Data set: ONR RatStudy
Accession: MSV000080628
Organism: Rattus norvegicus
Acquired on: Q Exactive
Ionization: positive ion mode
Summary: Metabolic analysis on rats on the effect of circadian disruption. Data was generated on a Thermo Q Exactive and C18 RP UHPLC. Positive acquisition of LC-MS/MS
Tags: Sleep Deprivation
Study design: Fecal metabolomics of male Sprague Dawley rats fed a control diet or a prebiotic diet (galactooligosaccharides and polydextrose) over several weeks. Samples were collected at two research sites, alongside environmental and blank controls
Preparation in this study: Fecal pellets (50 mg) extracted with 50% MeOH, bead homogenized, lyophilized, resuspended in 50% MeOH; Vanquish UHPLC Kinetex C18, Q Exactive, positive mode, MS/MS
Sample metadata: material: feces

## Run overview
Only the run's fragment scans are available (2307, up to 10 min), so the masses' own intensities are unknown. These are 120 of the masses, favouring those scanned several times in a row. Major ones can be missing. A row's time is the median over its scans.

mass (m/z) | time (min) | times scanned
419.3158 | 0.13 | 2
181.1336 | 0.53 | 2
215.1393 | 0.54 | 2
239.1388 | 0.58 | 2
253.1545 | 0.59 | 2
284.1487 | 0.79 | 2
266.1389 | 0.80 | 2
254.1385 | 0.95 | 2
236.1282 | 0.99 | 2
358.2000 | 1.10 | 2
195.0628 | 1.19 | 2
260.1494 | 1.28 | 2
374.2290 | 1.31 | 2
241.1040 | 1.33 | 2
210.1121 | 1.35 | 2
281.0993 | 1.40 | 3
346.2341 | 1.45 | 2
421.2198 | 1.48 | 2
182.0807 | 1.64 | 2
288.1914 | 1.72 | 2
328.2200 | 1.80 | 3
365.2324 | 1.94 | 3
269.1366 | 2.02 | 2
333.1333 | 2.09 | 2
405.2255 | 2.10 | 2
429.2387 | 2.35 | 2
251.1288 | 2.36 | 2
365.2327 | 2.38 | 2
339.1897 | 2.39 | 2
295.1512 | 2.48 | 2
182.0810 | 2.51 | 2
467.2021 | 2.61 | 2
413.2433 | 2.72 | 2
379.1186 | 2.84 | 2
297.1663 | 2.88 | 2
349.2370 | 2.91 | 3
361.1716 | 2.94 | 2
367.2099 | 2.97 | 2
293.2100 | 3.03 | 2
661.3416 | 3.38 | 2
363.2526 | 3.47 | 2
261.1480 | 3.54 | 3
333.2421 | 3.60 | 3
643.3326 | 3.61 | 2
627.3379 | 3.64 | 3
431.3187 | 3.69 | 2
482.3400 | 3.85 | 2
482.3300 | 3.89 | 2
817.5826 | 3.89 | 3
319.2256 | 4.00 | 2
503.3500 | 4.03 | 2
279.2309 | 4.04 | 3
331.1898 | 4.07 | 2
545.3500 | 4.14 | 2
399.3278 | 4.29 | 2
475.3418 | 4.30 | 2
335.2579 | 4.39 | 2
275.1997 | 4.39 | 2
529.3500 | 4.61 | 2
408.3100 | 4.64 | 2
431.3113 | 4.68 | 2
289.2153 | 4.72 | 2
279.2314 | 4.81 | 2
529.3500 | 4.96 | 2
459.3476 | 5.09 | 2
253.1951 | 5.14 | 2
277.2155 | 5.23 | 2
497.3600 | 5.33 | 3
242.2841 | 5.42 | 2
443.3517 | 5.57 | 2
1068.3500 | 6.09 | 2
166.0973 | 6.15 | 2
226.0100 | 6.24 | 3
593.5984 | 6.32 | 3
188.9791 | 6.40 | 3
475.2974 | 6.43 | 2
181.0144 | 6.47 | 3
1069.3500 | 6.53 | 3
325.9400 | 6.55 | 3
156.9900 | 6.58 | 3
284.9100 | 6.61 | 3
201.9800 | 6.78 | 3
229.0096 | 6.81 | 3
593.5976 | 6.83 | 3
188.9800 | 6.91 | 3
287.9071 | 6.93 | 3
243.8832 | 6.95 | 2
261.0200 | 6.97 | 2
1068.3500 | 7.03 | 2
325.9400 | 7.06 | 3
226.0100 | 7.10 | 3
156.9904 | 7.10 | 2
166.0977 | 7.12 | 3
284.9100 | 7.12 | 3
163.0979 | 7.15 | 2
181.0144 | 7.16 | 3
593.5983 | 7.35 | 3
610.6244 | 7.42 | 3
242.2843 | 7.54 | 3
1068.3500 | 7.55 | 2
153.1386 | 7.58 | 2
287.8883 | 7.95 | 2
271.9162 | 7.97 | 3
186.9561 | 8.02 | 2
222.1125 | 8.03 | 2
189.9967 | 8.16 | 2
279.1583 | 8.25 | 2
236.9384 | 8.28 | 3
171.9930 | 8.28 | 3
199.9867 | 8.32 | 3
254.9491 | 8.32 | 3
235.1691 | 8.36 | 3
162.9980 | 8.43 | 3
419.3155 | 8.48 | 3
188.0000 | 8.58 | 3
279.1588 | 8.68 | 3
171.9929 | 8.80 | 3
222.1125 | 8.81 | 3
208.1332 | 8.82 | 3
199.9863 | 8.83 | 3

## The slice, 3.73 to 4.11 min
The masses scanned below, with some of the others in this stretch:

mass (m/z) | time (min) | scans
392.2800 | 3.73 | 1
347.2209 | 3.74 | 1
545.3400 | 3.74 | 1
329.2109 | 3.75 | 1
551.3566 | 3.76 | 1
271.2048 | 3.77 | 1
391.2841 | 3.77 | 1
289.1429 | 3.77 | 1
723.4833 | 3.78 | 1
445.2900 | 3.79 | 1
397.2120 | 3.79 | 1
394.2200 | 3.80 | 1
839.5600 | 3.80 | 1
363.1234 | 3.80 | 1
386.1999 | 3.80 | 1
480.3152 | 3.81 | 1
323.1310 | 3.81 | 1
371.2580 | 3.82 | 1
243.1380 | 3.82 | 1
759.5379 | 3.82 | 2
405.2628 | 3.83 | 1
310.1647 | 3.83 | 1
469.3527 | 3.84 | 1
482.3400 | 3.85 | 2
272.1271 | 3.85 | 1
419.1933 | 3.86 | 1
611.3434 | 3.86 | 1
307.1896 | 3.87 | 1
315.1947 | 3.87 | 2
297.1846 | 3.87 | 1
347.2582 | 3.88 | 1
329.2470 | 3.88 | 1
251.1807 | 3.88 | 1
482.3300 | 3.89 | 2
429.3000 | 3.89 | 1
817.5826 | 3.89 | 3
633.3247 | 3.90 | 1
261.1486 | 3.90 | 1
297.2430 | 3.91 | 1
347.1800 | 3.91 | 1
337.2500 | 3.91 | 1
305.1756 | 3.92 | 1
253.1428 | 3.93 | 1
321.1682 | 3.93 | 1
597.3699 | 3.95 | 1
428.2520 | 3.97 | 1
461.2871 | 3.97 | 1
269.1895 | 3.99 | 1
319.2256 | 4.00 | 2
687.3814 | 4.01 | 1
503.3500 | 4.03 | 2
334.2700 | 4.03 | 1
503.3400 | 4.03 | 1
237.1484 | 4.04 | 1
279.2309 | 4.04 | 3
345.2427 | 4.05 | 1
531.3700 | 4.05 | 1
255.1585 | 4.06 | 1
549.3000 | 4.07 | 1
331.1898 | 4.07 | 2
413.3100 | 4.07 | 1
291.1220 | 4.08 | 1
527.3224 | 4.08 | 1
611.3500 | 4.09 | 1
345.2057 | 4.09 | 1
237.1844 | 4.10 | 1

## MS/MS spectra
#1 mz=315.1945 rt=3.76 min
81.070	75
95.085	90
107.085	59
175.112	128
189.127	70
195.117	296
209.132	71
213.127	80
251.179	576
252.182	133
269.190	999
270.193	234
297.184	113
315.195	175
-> Composition C20H27O3+; not identified further. Likely class: Prenol lipids.
Peaks:
81.070 C6H9+
95.085 C7H11+
107.085 C8H11+
175.112 C12H15O+
189.127 C13H17O+
195.117 C15H15+
209.132 C16H17+
213.127 C15H17O+
251.179 C19H23+ (loss of CH2O2 + H2O)
269.190 C19H25O+ (loss of CH2O2)
297.184 C20H25O2+ (loss of H2O)
315.195 C20H27O3+ (precursor)

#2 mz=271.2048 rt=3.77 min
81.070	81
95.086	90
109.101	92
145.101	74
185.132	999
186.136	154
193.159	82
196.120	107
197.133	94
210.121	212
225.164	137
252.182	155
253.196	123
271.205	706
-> Composition C19H27O+; not identified further.
Peaks:
81.070 C6H9+
95.086 C7H11+
109.101 C8H13+
145.101 C11H13+
185.132 C14H17+ (loss of C5H10O)
193.159 C13H21O+ (loss of C6H6)
197.133 C15H17+ (loss of C4H10O)
225.164 C17H21+ (loss of C2H6O)
253.196 C19H25+ (loss of H2O)
271.205 C19H27O+ (precursor)

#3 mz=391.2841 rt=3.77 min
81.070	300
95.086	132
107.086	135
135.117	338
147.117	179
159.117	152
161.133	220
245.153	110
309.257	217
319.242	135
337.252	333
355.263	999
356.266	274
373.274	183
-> Likely formula C24H38O4 ([M+H]+, ion C24H39O4+). Likely class: Steroids and steroid derivatives.
Peaks:
81.070 C6H9+
95.086 C7H11+
107.086 C8H11+
135.117 C10H15+
147.117 C11H15+
159.117 C12H15+
161.133 C12H17+
245.153 C16H21O2+
309.257 C23H33+
319.242 C24H31+
337.252 C24H33O+ (loss of 3 H2O)
355.263 C24H35O2+ (loss of 2 H2O)
373.274 C24H37O3+ (loss of H2O)
Structure candidates for C24H38O4 [M+H]+, most likely first:
3beta,6beta-Dihydroxychol-4-en-24-oic Acid, CC(CCC(=O)O)C1CCC2C3CC(O)C4=CC(O)CCC4(C)C3CCC12C (0.06)
3beta,7beta-Dihydroxychol-5-en-24-oic Acid, CC(CCC(=O)O)C1CCC2C3C(O)C=C4CC(O)CCC4(C)C3CCC12C (0.06)
something else (0.88)

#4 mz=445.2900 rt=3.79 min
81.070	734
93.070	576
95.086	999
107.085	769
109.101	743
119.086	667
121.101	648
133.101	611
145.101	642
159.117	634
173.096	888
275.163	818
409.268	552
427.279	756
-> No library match. Formula candidates: C22H41N2O7+, score 0.59. Top candidate: [M+H]+ of C22H40N2O7. Assuming C22H41N2O7+: fragments: 427.279 C22H39N2O6+, 409.268 C22H37N2O5+, 173.096 C12H13O+, 159.117 C12H15+, 145.101 C11H13+, 133.101 C10H13+, 119.086 C9H11+, 109.101 C8H13+, 107.085 C8H11+, 95.086 C7H11+, 93.070 C7H9+, 81.070 C6H9+. Neutral losses: H2O to 427.279, 2 H2O to 409.268.

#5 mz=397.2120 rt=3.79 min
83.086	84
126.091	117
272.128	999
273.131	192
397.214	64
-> Tentative composition C23H29N2O4+.
Peaks:
83.086 C6H11+
126.091 C7H12NO+
272.128 C16H18NO3+
397.214 C23H29N2O4+ (precursor)

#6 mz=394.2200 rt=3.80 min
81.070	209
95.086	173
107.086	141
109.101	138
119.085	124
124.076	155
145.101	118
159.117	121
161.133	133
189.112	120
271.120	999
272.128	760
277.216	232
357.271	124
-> Tentative composition C21H32NO6+. This spectrum alone may not be enough to confirm it.
Peaks:
81.070 C6H9+
95.086 C7H11+
107.086 C8H11+
109.101 C8H13+
119.085 C9H11+
145.101 C11H13+
159.117 C12H15+
161.133 C12H17+
189.112 C9H17O4+
272.128 C13H20O6+•
277.216 C18H29O2+
Structure candidates for C21H28O6 [M+NH4]+, most likely first:
Bisphenol A bis(2,3-dihydroxypropyl) ether, CC(C)(c1ccc(OCC(O)CO)cc1)c1ccc(OCC(O)CO)cc1 (0.49)
something else (0.51)

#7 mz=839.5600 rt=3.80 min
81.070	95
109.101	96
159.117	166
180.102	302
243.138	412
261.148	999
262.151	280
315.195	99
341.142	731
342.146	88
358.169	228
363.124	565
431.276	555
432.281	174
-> Composition C48H80NaO10+; not identified further. This scan alone may not settle the call.
Peaks:
81.070 C6H9+
109.101 C8H13+
159.117 C12H15+
243.138 C16H19O2+
341.142 C13H25O10+

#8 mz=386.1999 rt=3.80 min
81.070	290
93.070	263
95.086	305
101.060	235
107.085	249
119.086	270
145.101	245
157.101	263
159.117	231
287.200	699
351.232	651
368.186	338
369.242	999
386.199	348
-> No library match. No confident formula. Small ions: 159.117 C12H15+, 157.101 C12H13+, 145.101 C11H13+, 119.086 C9H11+, 107.085 C8H11+, 95.086 C7H11+, 93.070 C7H9+, 81.070 C6H9+.

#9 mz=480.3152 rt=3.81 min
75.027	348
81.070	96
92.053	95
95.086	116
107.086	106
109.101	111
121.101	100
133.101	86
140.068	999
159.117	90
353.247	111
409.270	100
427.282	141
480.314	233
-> Composition C27H46NO4S+; not identified further. This scan alone may not settle the call. Some main peaks are unassigned, so the spectrum may be mixed.

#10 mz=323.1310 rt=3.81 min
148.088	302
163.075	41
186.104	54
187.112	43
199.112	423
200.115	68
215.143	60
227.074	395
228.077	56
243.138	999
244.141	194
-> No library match. Formula candidates: C17H23O4S+, score 0.20.

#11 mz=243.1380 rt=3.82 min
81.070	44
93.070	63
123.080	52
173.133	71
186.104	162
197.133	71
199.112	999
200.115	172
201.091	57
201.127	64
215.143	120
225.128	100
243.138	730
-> Composition C16H19O2+; not identified further.
Peaks:
81.070 C6H9+
93.070 C7H9+
123.080 C8H11O+
173.133 C13H17+ (loss of C3H2O2)
186.104 C13H14O+•
197.133 C15H17+ (loss of CH2O2)
199.112 C14H15O+ (loss of C2H4O)
201.091 C13H13O2+ (loss of C3H6)
201.127 C14H17O+ (loss of C2H2O)
215.143 C15H19O+ (loss of CO)
225.128 C16H17O+ (loss of H2O)
243.138 C16H19O2+ (precursor)

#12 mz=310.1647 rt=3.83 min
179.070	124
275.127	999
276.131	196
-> Tentative composition C16H24NO5+.
Peaks:
179.070 C10H11O3+
275.127 C16H19O4+ (loss of H2O + NH3)

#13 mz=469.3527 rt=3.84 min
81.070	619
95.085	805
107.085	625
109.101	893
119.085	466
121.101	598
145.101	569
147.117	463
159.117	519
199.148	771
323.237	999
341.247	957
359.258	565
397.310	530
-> Likely formula C27H48O6 ([M+H]+, ion C27H49O6+). Likely class: Steroids and steroid derivatives. This scan alone may not settle the call.
Peaks:
81.070 C6H9+
95.085 C7H11+
107.085 C8H11+
109.101 C8H13+
119.085 C9H11+
145.101 C11H13+
147.117 C11H15+
159.117 C12H15+
199.148 C15H19+
397.310 C27H41O2+

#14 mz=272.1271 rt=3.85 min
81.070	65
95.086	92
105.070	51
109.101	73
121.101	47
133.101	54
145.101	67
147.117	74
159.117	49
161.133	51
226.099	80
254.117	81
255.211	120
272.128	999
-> Composition C16H18NO3+; not identified further.
Peaks:
81.070 C6H9+
95.086 C7H11+
105.070 C8H9+
109.101 C8H13+
133.101 C10H13+
145.101 C11H13+
147.117 C11H15+
159.117 C12H15+
226.099 C15H14O2+•
254.117 C16H16NO2+ (loss of H2O)
272.128 C16H18NO3+ (precursor)

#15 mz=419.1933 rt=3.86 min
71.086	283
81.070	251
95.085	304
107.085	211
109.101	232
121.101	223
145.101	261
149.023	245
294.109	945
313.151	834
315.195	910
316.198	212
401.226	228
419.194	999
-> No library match. No confident formula. Neutral losses: C12H20O10 to 95.085. Small ions: 145.101 C11H13+, 109.101 C8H13+, 107.085 C8H11+, 95.085 C7H11+, 81.070 C6H9+, 71.086 C5H11+.

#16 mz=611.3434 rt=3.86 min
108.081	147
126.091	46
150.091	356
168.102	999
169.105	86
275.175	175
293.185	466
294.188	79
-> Tentative composition C33H47N4O7+. Likely class: Tetrapyrroles and derivatives.
Peaks:
108.081 C7H10N+
126.091 C7H12NO+
150.091 C9H12NO+
168.102 C9H14NO2+
275.175 C16H23N2O2+
293.185 C16H25N2O3+

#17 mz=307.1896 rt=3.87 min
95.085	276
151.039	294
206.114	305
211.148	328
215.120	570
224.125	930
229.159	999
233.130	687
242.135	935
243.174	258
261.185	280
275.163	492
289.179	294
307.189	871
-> Composition C18H27O4+; not identified further. This scan alone may not settle the call.
Peaks:
95.085 C7H11+
151.039 C8H7O3+
211.148 C16H19+
229.159 C16H21O+ (loss of C2H6O3)
243.174 C17H23O+ (loss of CH2O2 + H2O)
261.185 C17H25O2+ (loss of CH2O2)
275.163 C17H23O3+ (loss of CH4O)
289.179 C18H25O3+ (loss of H2O)
307.189 C18H27O4+ (precursor)

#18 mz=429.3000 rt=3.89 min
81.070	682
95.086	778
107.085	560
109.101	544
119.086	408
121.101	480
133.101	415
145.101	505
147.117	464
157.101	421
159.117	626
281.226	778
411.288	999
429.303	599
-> Level 3: related to the [M+H]+ ion of Hecogenin, CC1CCC2(OC1)OC1CC3C4CCC5CC(O)CCC5(C)C4CC(=O)C3(C)C1C2C, with -H2 (-2.0157 Da). Formula C27H40O4, [M+H]+. The scaffold is a hypothesis.
Peaks:
81.070 C6H9+
95.086 C7H11+
107.085 C8H11+
109.101 C8H13+
119.086 C9H11+
133.101 C10H13+
145.101 C11H13+
147.117 C11H15+
157.101 C12H13+
159.117 C12H15+
281.226 C21H29+
411.288 C27H39O3+ (loss of H2O)
429.303 C27H41O4+ (precursor)

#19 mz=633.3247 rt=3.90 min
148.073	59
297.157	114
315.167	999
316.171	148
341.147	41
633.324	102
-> Tentative composition C33H46N4NaO7+. Another ion of the same compound would help confirm this.
Peaks:
148.073 C7H11NNaO+
633.324 C33H46N4NaO7+ (precursor)

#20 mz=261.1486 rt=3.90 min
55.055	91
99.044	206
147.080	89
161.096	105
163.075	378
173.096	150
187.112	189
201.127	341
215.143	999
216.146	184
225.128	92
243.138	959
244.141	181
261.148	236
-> Composition C16H21O3+; not identified further.
Peaks:
55.055 C4H7+
99.044 C5H7O2+
147.080 C10H11O+
161.096 C11H13O+
163.075 C10H11O2+ (loss of C6H10O)
173.096 C12H13O+ (loss of C4H8O2)
187.112 C13H15O+ (loss of C3H6O2)
201.127 C14H17O+ (loss of C2H4O2)
215.143 C15H19O+ (loss of CH2O2)
225.128 C16H17O+ (loss of 2 H2O)
243.138 C16H19O2+ (loss of H2O)
261.148 C16H21O3+ (precursor)

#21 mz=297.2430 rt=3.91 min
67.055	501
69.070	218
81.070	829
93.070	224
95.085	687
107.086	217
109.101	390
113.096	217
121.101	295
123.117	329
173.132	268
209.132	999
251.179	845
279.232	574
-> Composition C18H33O3+; not identified further.
Peaks:
67.055 C5H7+
69.070 C5H9+
81.070 C6H9+
93.070 C7H9+
95.085 C7H11+
107.086 C8H11+
109.101 C8H13+
113.096 C7H13O+
123.117 C9H15+
279.232 C18H31O2+ (loss of H2O)

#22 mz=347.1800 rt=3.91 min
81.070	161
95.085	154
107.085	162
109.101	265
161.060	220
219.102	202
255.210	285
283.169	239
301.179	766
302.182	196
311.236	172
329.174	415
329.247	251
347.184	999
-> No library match. No confident formula. Small ions: 109.101 C8H13+, 107.085 C8H11+, 95.085 C7H11+, 81.070 C6H9+.

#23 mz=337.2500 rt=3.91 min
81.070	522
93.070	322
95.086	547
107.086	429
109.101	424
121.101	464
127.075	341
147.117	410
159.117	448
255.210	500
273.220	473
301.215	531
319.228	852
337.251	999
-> Tentative composition C24H33O+. This scan alone may not settle the call.
Peaks:
81.070 C6H9+
93.070 C7H9+
95.086 C7H11+
107.086 C8H11+
109.101 C8H13+
147.117 C11H15+
159.117 C12H15+
255.210 C19H27+ (loss of C5H6O)
273.220 C19H29O+ (loss of C5H4)
337.251 C24H33O+ (precursor)

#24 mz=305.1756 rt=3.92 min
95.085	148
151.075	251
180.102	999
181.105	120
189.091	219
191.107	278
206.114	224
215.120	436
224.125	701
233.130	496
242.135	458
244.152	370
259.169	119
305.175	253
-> Tentative composition C18H25O4+. This scan alone may not settle the call. Some main peaks are unassigned, so the spectrum may be mixed.

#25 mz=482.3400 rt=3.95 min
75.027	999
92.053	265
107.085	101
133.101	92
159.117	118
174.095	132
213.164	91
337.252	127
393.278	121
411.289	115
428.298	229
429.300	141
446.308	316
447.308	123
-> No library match. No confident formula. Small ions: 159.117 C12H15+, 133.101 C10H13+, 107.085 C8H11+.

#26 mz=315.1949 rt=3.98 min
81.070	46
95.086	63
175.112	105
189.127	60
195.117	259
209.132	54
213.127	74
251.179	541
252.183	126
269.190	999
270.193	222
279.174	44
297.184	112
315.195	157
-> Composition C20H27O3+; not identified further. Likely class: Prenol lipids.
Peaks:
81.070 C6H9+
95.086 C7H11+
175.112 C12H15O+
189.127 C13H17O+
195.117 C15H15+
209.132 C16H17+
213.127 C15H17O+
251.179 C19H23+ (loss of CH2O2 + H2O)
269.190 C19H25O+ (loss of CH2O2)
279.174 C20H23O+ (loss of 2 H2O)
297.184 C20H25O2+ (loss of H2O)
315.195 C20H27O3+ (precursor)

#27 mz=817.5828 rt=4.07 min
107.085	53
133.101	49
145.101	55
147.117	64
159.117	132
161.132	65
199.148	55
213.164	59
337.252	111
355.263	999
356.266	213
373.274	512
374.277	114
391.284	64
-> Composition C48H81O10+; not identified further. Likely class: Steroids and steroid derivatives.
Peaks:
107.085 C8H11+
133.101 C10H13+
145.101 C11H13+
147.117 C11H15+
159.117 C12H15+
161.132 C12H17+
199.148 C15H19+
213.164 C16H21+
337.252 C24H33O+
355.263 C24H35O2+
373.274 C24H37O3+
391.284 C24H39O4+

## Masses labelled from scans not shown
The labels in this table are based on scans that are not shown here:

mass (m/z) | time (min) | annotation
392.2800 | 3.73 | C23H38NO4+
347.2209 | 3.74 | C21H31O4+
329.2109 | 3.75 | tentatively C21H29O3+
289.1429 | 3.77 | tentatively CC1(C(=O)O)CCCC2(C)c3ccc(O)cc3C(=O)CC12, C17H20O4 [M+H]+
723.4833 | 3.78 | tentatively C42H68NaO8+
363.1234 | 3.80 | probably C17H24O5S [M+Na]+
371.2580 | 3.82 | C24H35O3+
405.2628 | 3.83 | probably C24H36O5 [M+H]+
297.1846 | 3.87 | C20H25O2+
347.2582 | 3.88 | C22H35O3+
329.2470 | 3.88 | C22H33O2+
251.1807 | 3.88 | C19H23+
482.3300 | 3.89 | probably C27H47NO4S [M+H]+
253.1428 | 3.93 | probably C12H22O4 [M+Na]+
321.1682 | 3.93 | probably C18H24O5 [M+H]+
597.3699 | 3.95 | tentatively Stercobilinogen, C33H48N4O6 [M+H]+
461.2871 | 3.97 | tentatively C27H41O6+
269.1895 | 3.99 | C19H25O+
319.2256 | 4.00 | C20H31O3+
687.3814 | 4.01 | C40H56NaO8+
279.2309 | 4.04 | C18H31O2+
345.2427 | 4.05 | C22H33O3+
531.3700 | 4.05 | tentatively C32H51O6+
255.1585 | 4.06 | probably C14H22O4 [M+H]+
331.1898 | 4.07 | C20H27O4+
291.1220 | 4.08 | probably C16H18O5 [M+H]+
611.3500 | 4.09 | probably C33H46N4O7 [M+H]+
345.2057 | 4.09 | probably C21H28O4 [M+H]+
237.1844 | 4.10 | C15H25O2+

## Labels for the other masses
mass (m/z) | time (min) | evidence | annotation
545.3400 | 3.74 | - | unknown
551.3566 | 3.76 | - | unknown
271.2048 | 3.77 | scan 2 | C19H27O+
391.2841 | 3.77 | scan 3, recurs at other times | probably C24H38O4 [M+H]+ (perhaps background, or a peak's tail)
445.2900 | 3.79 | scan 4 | unknown
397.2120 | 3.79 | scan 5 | tentatively C23H29N2O4+
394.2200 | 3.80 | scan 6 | tentatively C21H32NO6+
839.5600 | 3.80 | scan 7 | probably C48H80NaO10+
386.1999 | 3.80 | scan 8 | unknown
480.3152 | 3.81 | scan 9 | probably C27H46NO4S+ (the spectrum may be mixed)
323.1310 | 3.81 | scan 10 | unknown
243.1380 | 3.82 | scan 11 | C16H19O2+
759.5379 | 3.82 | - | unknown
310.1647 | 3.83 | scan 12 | tentatively C16H24NO5+
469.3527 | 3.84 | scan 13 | probably C27H48O6 [M+H]+
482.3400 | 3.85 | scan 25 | unknown
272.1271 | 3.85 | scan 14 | C16H18NO3+
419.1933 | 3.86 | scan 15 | unknown
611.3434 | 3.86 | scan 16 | tentatively C33H47N4O7+
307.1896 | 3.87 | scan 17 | probably C18H27O4+
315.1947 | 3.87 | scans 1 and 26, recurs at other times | C20H27O3+ (perhaps background, or a peak's tail)
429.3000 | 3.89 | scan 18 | probably C27H40O4 [M+H]+
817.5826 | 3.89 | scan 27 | C48H81O10+
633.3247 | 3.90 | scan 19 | tentatively C33H46N4NaO7+
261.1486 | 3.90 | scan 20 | C16H21O3+
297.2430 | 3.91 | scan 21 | C18H33O3+
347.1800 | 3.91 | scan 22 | unknown
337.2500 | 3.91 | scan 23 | tentatively C24H33O+
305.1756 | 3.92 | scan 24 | tentatively C18H25O4+ (the spectrum may be mixed)
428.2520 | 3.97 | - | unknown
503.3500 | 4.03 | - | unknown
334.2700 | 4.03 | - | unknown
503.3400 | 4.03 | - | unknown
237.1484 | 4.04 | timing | probably [M+H-H2O]+ of the molecule that gives 255.1585 (C14H22O4)
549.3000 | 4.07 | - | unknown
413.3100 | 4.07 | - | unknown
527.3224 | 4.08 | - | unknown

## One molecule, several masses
- At 4.06 min, 2 masses probably come from one molecule, C14H22O4: 255.1585 [M+H]+ and 237.1484 [M+H-H2O]+.